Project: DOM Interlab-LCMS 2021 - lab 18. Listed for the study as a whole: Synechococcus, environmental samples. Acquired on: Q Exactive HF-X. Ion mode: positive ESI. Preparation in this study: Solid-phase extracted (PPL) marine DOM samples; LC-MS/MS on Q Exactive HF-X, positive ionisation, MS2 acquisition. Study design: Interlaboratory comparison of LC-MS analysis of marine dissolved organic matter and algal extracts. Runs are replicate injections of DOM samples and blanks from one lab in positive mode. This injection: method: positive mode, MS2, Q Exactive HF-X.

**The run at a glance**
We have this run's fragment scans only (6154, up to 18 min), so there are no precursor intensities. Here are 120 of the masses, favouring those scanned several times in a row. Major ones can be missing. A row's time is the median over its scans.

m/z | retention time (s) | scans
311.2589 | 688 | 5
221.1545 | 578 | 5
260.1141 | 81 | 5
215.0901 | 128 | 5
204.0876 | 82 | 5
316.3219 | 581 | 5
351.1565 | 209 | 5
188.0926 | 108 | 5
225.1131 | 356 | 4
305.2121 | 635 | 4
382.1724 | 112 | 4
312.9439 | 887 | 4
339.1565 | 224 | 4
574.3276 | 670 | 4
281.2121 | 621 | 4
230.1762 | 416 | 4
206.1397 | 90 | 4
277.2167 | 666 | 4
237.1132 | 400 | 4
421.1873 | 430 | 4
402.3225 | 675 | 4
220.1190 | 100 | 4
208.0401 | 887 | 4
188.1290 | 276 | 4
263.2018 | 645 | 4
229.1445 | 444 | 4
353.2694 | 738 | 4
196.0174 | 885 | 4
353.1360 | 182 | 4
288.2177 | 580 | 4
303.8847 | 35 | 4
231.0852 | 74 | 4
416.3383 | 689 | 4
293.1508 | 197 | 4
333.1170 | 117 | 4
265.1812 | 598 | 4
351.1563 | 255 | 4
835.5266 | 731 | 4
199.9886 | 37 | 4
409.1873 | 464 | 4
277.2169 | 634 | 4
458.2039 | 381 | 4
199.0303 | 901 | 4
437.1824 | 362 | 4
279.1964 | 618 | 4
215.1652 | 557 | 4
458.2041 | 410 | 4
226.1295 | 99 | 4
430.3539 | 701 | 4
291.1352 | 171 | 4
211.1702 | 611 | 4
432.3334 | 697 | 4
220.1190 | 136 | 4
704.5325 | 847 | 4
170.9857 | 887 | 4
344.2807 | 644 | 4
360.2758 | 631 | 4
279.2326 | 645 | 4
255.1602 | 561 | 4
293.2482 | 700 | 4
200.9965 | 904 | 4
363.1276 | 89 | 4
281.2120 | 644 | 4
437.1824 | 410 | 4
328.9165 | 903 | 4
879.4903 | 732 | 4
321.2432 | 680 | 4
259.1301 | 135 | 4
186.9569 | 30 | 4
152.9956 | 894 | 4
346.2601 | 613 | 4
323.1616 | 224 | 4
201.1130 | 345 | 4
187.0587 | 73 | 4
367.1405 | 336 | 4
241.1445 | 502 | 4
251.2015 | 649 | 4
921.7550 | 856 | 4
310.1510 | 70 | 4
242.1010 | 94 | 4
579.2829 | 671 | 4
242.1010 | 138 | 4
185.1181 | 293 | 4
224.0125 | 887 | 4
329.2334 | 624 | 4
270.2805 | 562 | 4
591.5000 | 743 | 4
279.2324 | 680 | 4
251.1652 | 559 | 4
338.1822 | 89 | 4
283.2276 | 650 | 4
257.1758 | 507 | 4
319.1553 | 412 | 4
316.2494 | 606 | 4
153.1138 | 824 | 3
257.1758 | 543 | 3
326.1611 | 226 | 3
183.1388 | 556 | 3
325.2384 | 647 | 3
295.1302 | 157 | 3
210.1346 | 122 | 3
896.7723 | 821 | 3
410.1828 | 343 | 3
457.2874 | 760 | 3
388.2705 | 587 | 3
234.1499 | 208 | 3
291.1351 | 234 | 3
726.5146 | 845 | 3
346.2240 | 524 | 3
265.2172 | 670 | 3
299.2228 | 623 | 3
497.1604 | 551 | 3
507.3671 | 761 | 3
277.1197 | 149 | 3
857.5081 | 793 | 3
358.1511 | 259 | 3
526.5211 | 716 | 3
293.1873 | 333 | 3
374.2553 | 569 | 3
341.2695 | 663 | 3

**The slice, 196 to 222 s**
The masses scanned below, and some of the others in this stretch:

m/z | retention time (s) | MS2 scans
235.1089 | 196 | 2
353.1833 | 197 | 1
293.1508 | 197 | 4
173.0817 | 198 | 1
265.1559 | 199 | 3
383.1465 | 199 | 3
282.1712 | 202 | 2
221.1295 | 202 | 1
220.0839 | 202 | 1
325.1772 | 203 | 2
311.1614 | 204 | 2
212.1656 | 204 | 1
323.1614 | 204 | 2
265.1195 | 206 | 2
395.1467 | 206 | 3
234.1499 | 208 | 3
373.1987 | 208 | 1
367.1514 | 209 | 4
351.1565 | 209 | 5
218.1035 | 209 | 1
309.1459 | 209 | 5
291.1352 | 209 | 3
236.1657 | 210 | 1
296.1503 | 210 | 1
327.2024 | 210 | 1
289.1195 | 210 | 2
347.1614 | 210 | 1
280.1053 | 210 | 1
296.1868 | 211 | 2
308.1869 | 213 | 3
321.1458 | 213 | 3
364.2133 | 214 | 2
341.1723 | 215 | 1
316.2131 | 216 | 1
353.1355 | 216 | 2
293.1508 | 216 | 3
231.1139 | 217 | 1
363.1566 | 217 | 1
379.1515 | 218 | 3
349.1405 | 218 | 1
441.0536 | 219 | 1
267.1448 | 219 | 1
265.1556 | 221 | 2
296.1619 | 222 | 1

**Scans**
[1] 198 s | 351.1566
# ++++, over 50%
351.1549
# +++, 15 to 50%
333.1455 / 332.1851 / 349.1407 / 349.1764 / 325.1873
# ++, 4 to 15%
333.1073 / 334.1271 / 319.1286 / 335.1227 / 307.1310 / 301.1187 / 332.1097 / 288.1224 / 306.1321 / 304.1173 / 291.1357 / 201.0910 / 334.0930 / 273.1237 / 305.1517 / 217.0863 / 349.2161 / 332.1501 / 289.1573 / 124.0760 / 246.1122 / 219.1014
Tentative composition C17H23N2O6+.
Peak assignments: 124.0760: C7H10NO+ | 201.0910: C13H13O2+ | 217.0863: C13H13O3+ | 219.1014: C13H15O3+ | 246.1122: C14H16NO3+ | 273.1237: C15H17N2O3+ | 288.1224: C16H18NO4+ | 291.1357: C15H19N2O4+ | 301.1187: C16H17N2O4+ | 304.1173: C16H18NO5+ | 305.1517: C16H21N2O4+ | 307.1310: C15H19N2O5+ | 319.1286: C16H19N2O5+ | 333.1455: C17H21N2O5+ | 335.1227: C16H19N2O6+ | 351.1549: precursor

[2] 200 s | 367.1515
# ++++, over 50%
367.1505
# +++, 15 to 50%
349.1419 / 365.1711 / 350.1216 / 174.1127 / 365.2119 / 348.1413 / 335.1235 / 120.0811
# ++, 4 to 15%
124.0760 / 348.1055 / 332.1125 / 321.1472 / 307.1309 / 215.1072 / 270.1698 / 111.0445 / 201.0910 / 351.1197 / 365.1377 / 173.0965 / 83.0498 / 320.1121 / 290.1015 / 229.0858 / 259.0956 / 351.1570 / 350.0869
Tentative composition C17H23N2O7+. A better scan would help confirm this.
Peak assignments: 83.0498: C5H7O+ | 111.0445: C6H7O2+ | 120.0811: C8H10N+ | 124.0760: C7H10NO+ | 173.0965: C12H13O+ | 174.1127: C8H16NO3+ | 201.0910: C13H13O2+ | 215.1072: C14H15O2+ | 229.0858: C14H13O3+ | 259.0956: C15H15O4+ | 290.1015: C15H16NO5+ | 307.1309: C15H19N2O5+ | 320.1121: C16H18NO6+ | 332.1125: C17H18NO6+ | 335.1235: C16H19N2O6+ | 349.1419: C17H21N2O6+ | 351.1197: C16H19N2O7+ | 367.1505: precursor

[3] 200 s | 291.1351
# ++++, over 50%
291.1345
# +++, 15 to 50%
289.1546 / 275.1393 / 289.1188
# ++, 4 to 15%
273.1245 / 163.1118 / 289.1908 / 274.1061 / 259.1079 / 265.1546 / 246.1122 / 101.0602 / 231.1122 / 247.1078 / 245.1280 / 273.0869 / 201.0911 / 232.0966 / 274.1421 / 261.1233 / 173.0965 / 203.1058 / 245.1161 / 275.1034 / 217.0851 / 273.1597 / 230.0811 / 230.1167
Ion formula C15H19N2O4+; adduct and structure open. A better scan would help confirm this.
Peak assignments: 101.0602: C5H9O2+ | 163.1118: C11H15O+ | 173.0965: C12H13O+ | 201.0911: C13H13O2+ | 217.0851: C13H13O3+ | 230.0811: C13H12NO3+ | 230.1167: C14H16NO2+ | 231.1122: C13H15N2O2+ | 232.0966: C13H14NO3+ | 245.1280: C14H17N2O2+ | 246.1122: C14H16NO3+ | 247.1078: C13H15N2O3+ | 259.1079: C14H15N2O3+ | 261.1233: C14H17N2O3+ | 273.1245: C15H17N2O3+ | 275.1034: C14H15N2O4+ | 291.1345: precursor

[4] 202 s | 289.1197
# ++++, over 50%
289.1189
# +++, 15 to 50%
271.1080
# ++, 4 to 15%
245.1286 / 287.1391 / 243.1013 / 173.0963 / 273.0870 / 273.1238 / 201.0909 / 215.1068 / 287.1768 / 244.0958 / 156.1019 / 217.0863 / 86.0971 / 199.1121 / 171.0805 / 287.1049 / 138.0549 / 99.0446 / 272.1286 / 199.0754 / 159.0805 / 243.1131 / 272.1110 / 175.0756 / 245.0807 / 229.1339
[M+H]+ of C15H16N2O4; a weak lead is Apaziquone, Cn1c(C=CCO)c(CO)c2c1C(=O)C=C(N1CC1)C2=O or something close to it.
Peak assignments: 86.0971: C5H12N+ | 99.0446: C5H7O2+ | 138.0549: C7H8NO2+ | 159.0805: C11H11O+ | 171.0805: C12H11O+ | 173.0963: C12H13O+ | 175.0756: C11H11O2+ | 199.0754: C13H11O2+ | 199.1121: C14H15O+ | 201.0909: C13H13O2+ | 215.1068: C14H15O2+ | 217.0863: C13H13O3+ | 243.1131: C14H15N2O2+ | 245.0807: C14H13O4+ | 245.1286: C14H17N2O2+ | 271.1080: C15H15N2O3+ | 273.0870: C14H13N2O4+ | 289.1189: precursor
Chance of each structure for C15H16N2O4 [M+H]+: Apaziquone, Cn1c(C=CCO)c(CO)c2c1C(=O)C=C(N1CC1)C2=O 0.40 | none of these 0.60

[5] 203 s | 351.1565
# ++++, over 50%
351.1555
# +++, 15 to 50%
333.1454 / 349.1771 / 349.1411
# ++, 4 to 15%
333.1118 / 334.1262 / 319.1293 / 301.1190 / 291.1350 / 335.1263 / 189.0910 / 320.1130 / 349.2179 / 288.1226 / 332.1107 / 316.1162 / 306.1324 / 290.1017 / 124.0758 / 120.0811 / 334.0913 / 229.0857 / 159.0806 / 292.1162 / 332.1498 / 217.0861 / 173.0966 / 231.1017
Tentative composition C17H23N2O6+.
Peak assignments: 120.0811: C8H10N+ | 124.0758: C7H10NO+ | 159.0806: C11H11O+ | 173.0966: C12H13O+ | 189.0910: C12H13O2+ | 217.0861: C13H13O3+ | 229.0857: C14H13O3+ | 231.1017: C14H15O3+ | 288.1226: C16H18NO4+ | 290.1017: C15H16NO5+ | 291.1350: C15H19N2O4+ | 301.1190: C16H17N2O4+ | 319.1293: C16H19N2O5+ | 320.1130: C16H18NO6+ | 333.1454: C17H21N2O5+ | 335.1263: C16H19N2O6+ | 351.1555: precursor

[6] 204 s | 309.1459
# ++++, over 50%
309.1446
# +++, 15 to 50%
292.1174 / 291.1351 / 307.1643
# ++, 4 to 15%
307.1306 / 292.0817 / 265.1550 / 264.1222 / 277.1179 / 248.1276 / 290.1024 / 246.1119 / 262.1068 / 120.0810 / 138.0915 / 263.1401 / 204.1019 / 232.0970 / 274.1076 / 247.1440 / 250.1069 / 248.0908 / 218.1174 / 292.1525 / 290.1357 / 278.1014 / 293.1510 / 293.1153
Ion formula C15H21N2O5+; adduct and structure open.
Peak assignments: 120.0810: C8H10N+ | 138.0915: C8H12NO+ | 204.1019: C12H14NO2+ | 218.1174: C13H16NO2+ | 232.0970: C13H14NO3+ | 246.1119: C14H16NO3+ | 247.1440: C14H19N2O2+ | 248.1276: C14H18NO3+ | 250.1069: C13H16NO4+ | 262.1068: C14H16NO4+ | 263.1401: C14H19N2O3+ | 264.1222: C14H18NO4+ | 265.1550: C14H21N2O3+ | 274.1076: C15H16NO4+ | 277.1179: C14H17N2O4+ | 278.1014: C14H16NO5+ | 291.1351: C15H19N2O4+ | 292.1174: C15H18NO5+ | 293.1153: C14H17N2O5+ | 309.1446: precursor

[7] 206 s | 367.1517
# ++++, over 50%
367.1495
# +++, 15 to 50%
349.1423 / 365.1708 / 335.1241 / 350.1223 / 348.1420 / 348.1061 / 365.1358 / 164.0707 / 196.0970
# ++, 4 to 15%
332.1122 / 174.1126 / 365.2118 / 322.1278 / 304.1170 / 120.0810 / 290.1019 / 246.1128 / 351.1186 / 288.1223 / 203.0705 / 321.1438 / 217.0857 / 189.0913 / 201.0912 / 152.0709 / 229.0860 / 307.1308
Tentative composition C17H23N2O7+. A better scan would help confirm this.
Peak assignments: 120.0810: C8H10N+ | 152.0709: C8H10NO2+ | 164.0707: C9H10NO2+ | 174.1126: C8H16NO3+ | 189.0913: C12H13O2+ | 196.0970: C10H14NO3+ | 201.0912: C13H13O2+ | 203.0705: C12H11O3+ | 217.0857: C13H13O3+ | 229.0860: C14H13O3+ | 246.1128: C14H16NO3+ | 288.1223: C16H18NO4+ | 290.1019: C15H16NO5+ | 304.1170: C16H18NO5+ | 307.1308: C15H19N2O5+ | 321.1438: C16H21N2O5+ | 322.1278: C16H20NO6+ | 332.1122: C17H18NO6+ | 335.1241: C16H19N2O6+ | 350.1223: C17H20NO7+ | 351.1186: C16H19N2O7+ | 367.1495: precursor

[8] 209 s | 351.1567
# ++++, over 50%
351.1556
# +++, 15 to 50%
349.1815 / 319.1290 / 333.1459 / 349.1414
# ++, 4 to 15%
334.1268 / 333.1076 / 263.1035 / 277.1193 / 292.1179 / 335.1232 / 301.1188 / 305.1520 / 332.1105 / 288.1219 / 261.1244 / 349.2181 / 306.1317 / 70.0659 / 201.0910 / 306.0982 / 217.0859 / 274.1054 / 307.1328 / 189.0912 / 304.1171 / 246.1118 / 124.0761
Tentative composition C17H23N2O6+.
Peak assignments: 70.0659: C4H8N+ | 124.0761: C7H10NO+ | 189.0912: C12H13O2+ | 201.0910: C13H13O2+ | 217.0859: C13H13O3+ | 246.1118: C14H16NO3+ | 261.1244: C14H17N2O3+ | 263.1035: C13H15N2O4+ | 277.1193: C14H17N2O4+ | 292.1179: C15H18NO5+ | 301.1188: C16H17N2O4+ | 304.1171: C16H18NO5+ | 305.1520: C16H21N2O4+ | 306.0982: C15H16NO6+ | 319.1290: C16H19N2O5+ | 333.1459: C17H21N2O5+ | 335.1232: C16H19N2O6+ | 351.1556: precursor

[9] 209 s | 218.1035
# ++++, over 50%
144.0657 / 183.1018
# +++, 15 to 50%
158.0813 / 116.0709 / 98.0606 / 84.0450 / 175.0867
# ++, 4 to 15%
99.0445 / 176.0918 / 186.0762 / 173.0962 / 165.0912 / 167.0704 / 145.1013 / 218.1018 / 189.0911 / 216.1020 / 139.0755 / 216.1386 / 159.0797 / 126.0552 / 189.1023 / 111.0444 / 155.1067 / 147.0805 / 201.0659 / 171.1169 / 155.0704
Ion C9H16NO5+, likely [M+H]+ of C9H15NO5; structure open. Likely class: Carboxylic acids and derivatives.
Peak assignments: 84.0450: C4H6NO+ | 98.0606: C5H8NO+ | 99.0445: C5H7O2+ | 111.0444: C6H7O2+ | 116.0709: C5H10NO2+ | 126.0552: C6H8NO2+ | 139.0755: C8H11O2+ | 144.0657: C6H10NO3+ | 155.0704: C8H11O3+ | 158.0813: C7H12NO3+ | 176.0918: C7H14NO4+ | 186.0762: C8H12NO4+ | 218.1018: precursor
Chance of each structure for C9H15NO5 [M+H]+: dimethyl (2S)-2-acetamidopentanedioate, COC(=O)CCC(NC(C)=O)C(=O)OC 0.45 | 2-(butanoylamino)pentanedioic acid, CCCC(=O)NC(CCC(=O)O)C(=O)O 0.16 | none of these 0.39

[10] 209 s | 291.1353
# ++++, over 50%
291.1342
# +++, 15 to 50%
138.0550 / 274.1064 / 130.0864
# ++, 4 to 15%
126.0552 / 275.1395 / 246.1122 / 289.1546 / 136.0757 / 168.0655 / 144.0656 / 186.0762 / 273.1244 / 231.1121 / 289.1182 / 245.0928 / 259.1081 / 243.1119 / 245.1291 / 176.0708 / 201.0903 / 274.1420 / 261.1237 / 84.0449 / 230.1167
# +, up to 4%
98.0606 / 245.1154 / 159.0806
Ion formula C15H19N2O4+; adduct and structure open.
Peak assignments: 84.0449: C4H6NO+ | 98.0606: C5H8NO+ | 126.0552: C6H8NO2+ | 130.0864: C6H12NO2+ | 136.0757: C8H10NO+ | 138.0550: C7H8NO2+ | 144.0656: C6H10NO3+ | 159.0806: C11H11O+ | 168.0655: C8H10NO3+ | 176.0708: C10H10NO2+ | 186.0762: C8H12NO4+ | 201.0903: C13H13O2+ | 230.1167: C14H16NO2+ | 231.1121: C13H15N2O2+ | 243.1119: C14H15N2O2+ | 245.0928: C13H13N2O3+ | 245.1291: C14H17N2O2+ | 246.1122: C14H16NO3+ | 259.1081: C14H15N2O3+ | 261.1237: C14H17N2O3+ | 273.1244: C15H17N2O3+ | 274.1064: C15H16NO4+ | 291.1342: precursor

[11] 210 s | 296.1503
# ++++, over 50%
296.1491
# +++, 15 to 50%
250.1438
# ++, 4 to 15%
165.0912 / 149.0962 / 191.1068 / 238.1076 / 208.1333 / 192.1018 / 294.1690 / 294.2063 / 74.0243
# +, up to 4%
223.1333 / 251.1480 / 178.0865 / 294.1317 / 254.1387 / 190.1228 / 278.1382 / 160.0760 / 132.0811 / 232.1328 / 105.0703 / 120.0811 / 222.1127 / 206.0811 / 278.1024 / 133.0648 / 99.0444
Ion C15H22NO5+, likely [M+H]+ of C15H21NO5; structure open.
Peak assignments: 74.0243: C2H4NO2+ | 99.0444: C5H7O2+ | 105.0703: C8H9+ | 120.0811: C8H10N+ | 132.0811: C9H10N+ | 133.0648: C9H9O+ | 149.0962: C10H13O+ | 160.0760: C10H10NO+ | 165.0912: C10H13O2+ | 178.0865: C10H12NO2+ | 190.1228: C12H16NO+ | 191.1068: C12H15O2+ | 192.1018: C11H14NO2+ | 206.0811: C11H12NO3+ | 208.1333: C12H18NO2+ | 222.1127: C12H16NO3+ | 223.1333: C13H19O3+ | 232.1328: C14H18NO2+ | 238.1076: C12H16NO4+ | 250.1438: C14H20NO3+ | 254.1387: C13H20NO4+ | 278.1382: C15H20NO4+ | 296.1491: precursor

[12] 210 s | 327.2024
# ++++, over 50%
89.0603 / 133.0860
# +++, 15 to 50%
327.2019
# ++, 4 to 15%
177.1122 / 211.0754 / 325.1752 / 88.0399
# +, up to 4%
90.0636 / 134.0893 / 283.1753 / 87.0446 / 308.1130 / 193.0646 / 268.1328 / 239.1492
C14H30O8, seen as [M+H]+; assigned to heptaethylene glycol, OCCOCCOCCOCCOCCOCCOCCO. Likely class: Organooxygen compounds.
Peak assignments: 89.0603: C4H9O2+ (piece *CCOCCO) | 133.0860: C6H13O3+ (piece *CCOCCOCCO) | 177.1122: C8H17O4+ (piece *CCOCCOCCOCCO) | 327.2019: precursor
Chance of each structure for C14H30O8 [M+H]+: heptaethylene glycol, OCCOCCOCCOCCOCCOCCOCCO 0.93 | none of these 0.07

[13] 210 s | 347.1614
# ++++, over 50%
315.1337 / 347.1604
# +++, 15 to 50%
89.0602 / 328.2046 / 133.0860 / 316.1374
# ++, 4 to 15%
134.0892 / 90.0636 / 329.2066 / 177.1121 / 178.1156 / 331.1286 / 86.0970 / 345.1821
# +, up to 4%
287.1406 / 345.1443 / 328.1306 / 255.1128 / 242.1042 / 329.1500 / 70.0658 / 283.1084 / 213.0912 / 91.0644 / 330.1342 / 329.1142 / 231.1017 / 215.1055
Ion C18H23N2O5+, likely [M+H]+ of C18H22N2O5; structure open.
Peak assignments: 86.0970: C5H12N+ | 315.1337: C17H19N2O4+ | 331.1286: C17H19N2O5+ | 347.1604: precursor

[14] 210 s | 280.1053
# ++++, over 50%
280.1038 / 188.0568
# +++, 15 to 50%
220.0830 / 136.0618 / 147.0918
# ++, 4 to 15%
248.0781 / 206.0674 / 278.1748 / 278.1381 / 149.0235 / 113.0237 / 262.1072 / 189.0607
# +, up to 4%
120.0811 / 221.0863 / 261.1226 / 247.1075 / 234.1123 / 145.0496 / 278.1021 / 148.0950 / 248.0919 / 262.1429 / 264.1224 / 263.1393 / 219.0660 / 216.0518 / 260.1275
Ion C11H14N5O4+, likely [M+H]+ of C11H13N5O4; structure open.
Peak assignments: 113.0237: C5H5O3+ | 120.0811: C8H10N+ | 136.0618: C5H6N5+ | 147.0918: C9H11N2+ | 149.0235: C8H5O3+ | 188.0568: C8H6N5O+ | 206.0674: C8H8N5O2+ | 220.0830: C9H10N5O2+ | 248.0781: C10H10N5O3+ | 280.1038: precursor

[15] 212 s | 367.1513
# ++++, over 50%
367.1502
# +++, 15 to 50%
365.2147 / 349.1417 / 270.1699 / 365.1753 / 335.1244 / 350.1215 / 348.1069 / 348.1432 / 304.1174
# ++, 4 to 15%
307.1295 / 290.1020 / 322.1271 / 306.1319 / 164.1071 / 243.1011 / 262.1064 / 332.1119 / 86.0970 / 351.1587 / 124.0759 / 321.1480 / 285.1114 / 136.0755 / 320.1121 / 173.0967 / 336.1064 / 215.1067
Tentative composition C17H23N2O7+. A better scan would help confirm this.
Peak assignments: 86.0970: C5H12N+ | 124.0759: C7H10NO+ | 136.0755: C8H10NO+ | 164.1071: C10H14NO+ | 173.0967: C12H13O+ | 215.1067: C14H15O2+ | 243.1011: C15H15O3+ | 290.1020: C15H16NO5+ | 304.1174: C16H18NO5+ | 307.1295: C15H19N2O5+ | 320.1121: C16H18NO6+ | 332.1119: C17H18NO6+ | 335.1244: C16H19N2O6+ | 349.1417: C17H21N2O6+ | 367.1502: precursor

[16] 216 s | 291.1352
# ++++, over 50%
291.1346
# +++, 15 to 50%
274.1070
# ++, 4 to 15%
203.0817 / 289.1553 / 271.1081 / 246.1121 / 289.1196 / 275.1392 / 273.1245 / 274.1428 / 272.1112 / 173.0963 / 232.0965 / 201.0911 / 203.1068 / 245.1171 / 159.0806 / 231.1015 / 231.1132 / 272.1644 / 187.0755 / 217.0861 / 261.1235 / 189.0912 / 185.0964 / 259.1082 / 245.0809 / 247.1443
Ion formula C15H19N2O4+; adduct and structure open.
Peak assignments: 159.0806: C11H11O+ | 173.0963: C12H13O+ | 185.0964: C13H13O+ | 187.0755: C12H11O2+ | 189.0912: C12H13O2+ | 201.0911: C13H13O2+ | 203.0817: C11H11N2O2+ | 203.1068: C13H15O2+ | 217.0861: C13H13O3+ | 231.1015: C14H15O3+ | 231.1132: C13H15N2O2+ | 232.0965: C13H14NO3+ | 245.0809: C14H13O4+ | 246.1121: C14H16NO3+ | 247.1443: C14H19N2O2+ | 259.1082: C14H15N2O3+ | 261.1235: C14H17N2O3+ | 273.1245: C15H17N2O3+ | 274.1070: C15H16NO4+ | 291.1346: precursor

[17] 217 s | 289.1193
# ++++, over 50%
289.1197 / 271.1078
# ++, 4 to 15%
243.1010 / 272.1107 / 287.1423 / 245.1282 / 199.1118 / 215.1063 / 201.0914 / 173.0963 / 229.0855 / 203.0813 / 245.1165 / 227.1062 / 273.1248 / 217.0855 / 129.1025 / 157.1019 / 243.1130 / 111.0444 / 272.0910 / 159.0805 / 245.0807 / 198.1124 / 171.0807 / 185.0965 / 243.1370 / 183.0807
Tentative composition C15H17N2O4+.
Peak assignments: 111.0444: C6H7O2+ | 157.1019: C12H13+ | 159.0805: C11H11O+ | 171.0807: C12H11O+ | 173.0963: C12H13O+ | 183.0807: C13H11O+ | 185.0965: C13H13O+ | 199.1118: C14H15O+ | 201.0914: C13H13O2+ | 203.0813: C11H11N2O2+ | 215.1063: C14H15O2+ | 217.0855: C13H13O3+ | 229.0855: C14H13O3+ | 243.1130: C14H15N2O2+ | 245.0807: C14H13O4+ | 245.1282: C14H17N2O2+ | 271.1078: C15H15N2O3+ | 272.0910: C15H14NO4+ | 289.1197: precursor

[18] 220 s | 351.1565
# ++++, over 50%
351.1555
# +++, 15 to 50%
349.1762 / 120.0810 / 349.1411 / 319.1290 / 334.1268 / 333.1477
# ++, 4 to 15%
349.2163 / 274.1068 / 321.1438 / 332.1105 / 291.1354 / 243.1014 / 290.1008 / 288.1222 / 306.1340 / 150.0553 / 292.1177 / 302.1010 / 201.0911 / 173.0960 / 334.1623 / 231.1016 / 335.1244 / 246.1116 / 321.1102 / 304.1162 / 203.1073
Tentative composition C17H23N2O6+.
Peak assignments: 120.0810: C8H10N+ | 150.0553: C8H8NO2+ | 173.0960: C12H13O+ | 201.0911: C13H13O2+ | 203.1073: C13H15O2+ | 231.1016: C14H15O3+ | 243.1014: C15H15O3+ | 246.1116: C14H16NO3+ | 274.1068: C15H16NO4+ | 288.1222: C16H18NO4+ | 291.1354: C15H19N2O4+ | 292.1177: C15H18NO5+ | 306.1340: C16H20NO5+ | 319.1290: C16H19N2O5+ | 321.1102: C15H17N2O6+ | 321.1438: C16H21N2O5+ | 335.1244: C16H19N2O6+ | 351.1555: precursor

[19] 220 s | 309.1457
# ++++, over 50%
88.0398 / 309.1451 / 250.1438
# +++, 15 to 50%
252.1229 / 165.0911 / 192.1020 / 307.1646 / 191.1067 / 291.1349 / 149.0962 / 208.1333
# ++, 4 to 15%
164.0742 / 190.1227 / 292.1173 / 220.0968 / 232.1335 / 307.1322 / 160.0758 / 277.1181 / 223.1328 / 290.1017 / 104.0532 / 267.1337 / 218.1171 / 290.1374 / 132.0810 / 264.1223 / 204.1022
Ion formula C15H21N2O5+; adduct and structure open.
Peak assignments: 88.0398: C3H6NO2+ | 132.0810: C9H10N+ | 149.0962: C10H13O+ | 160.0758: C10H10NO+ | 165.0911: C10H13O2+ | 190.1227: C12H16NO+ | 191.1067: C12H15O2+ | 192.1020: C11H14NO2+ | 204.1022: C12H14NO2+ | 208.1333: C12H18NO2+ | 218.1171: C13H16NO2+ | 220.0968: C12H14NO3+ | 223.1328: C13H19O3+ | 232.1335: C14H18NO2+ | 250.1438: C14H20NO3+ | 252.1229: C13H18NO4+ | 264.1223: C14H18NO4+ | 267.1337: C13H19N2O4+ | 277.1181: C14H17N2O4+ | 291.1349: C15H19N2O4+ | 292.1173: C15H18NO5+ | 309.1451: precursor

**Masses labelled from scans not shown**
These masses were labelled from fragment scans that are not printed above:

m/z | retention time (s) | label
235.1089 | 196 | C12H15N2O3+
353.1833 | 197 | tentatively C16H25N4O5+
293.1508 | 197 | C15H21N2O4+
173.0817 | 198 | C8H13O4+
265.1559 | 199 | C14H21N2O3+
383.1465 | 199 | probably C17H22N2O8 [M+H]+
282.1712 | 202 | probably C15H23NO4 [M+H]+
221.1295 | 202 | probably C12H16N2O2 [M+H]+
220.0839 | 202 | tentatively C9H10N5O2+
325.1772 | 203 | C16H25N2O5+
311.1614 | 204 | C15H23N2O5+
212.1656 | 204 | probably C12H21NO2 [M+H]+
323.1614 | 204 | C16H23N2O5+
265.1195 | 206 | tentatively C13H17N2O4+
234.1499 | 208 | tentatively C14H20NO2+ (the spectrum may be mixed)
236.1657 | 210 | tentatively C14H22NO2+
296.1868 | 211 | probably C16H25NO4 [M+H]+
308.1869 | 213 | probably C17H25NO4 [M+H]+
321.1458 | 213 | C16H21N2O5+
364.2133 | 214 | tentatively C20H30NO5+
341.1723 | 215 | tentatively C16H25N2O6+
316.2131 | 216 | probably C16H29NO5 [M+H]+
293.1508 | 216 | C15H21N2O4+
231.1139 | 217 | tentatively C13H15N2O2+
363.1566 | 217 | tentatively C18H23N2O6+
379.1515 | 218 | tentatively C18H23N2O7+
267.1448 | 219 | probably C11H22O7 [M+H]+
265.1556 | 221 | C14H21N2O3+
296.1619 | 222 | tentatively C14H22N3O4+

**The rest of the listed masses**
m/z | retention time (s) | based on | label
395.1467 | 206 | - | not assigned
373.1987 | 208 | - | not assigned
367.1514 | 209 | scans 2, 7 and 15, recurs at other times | tentatively C17H23N2O7+ (perhaps background, or a peak's tail)
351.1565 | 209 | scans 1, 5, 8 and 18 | tentatively C17H23N2O6+
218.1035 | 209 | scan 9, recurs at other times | probably C9H15NO5 [M+H]+ (perhaps background, or a peak's tail)
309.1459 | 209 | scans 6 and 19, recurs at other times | C15H21N2O5+ (perhaps background, or a peak's tail)
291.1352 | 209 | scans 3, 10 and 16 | probably C15H19N2O4+
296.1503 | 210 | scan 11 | probably C15H21NO5 [M+H]+
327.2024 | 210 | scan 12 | heptaethylene glycol, C14H30O8 [M+H]+, usually a lab contaminant
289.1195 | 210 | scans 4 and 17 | tentatively Apaziquone or an isomer, C15H16N2O4 [M+H]+
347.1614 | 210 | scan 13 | probably C18H22N2O5 [M+H]+
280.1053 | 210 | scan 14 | probably C11H13N5O4 [M+H]+
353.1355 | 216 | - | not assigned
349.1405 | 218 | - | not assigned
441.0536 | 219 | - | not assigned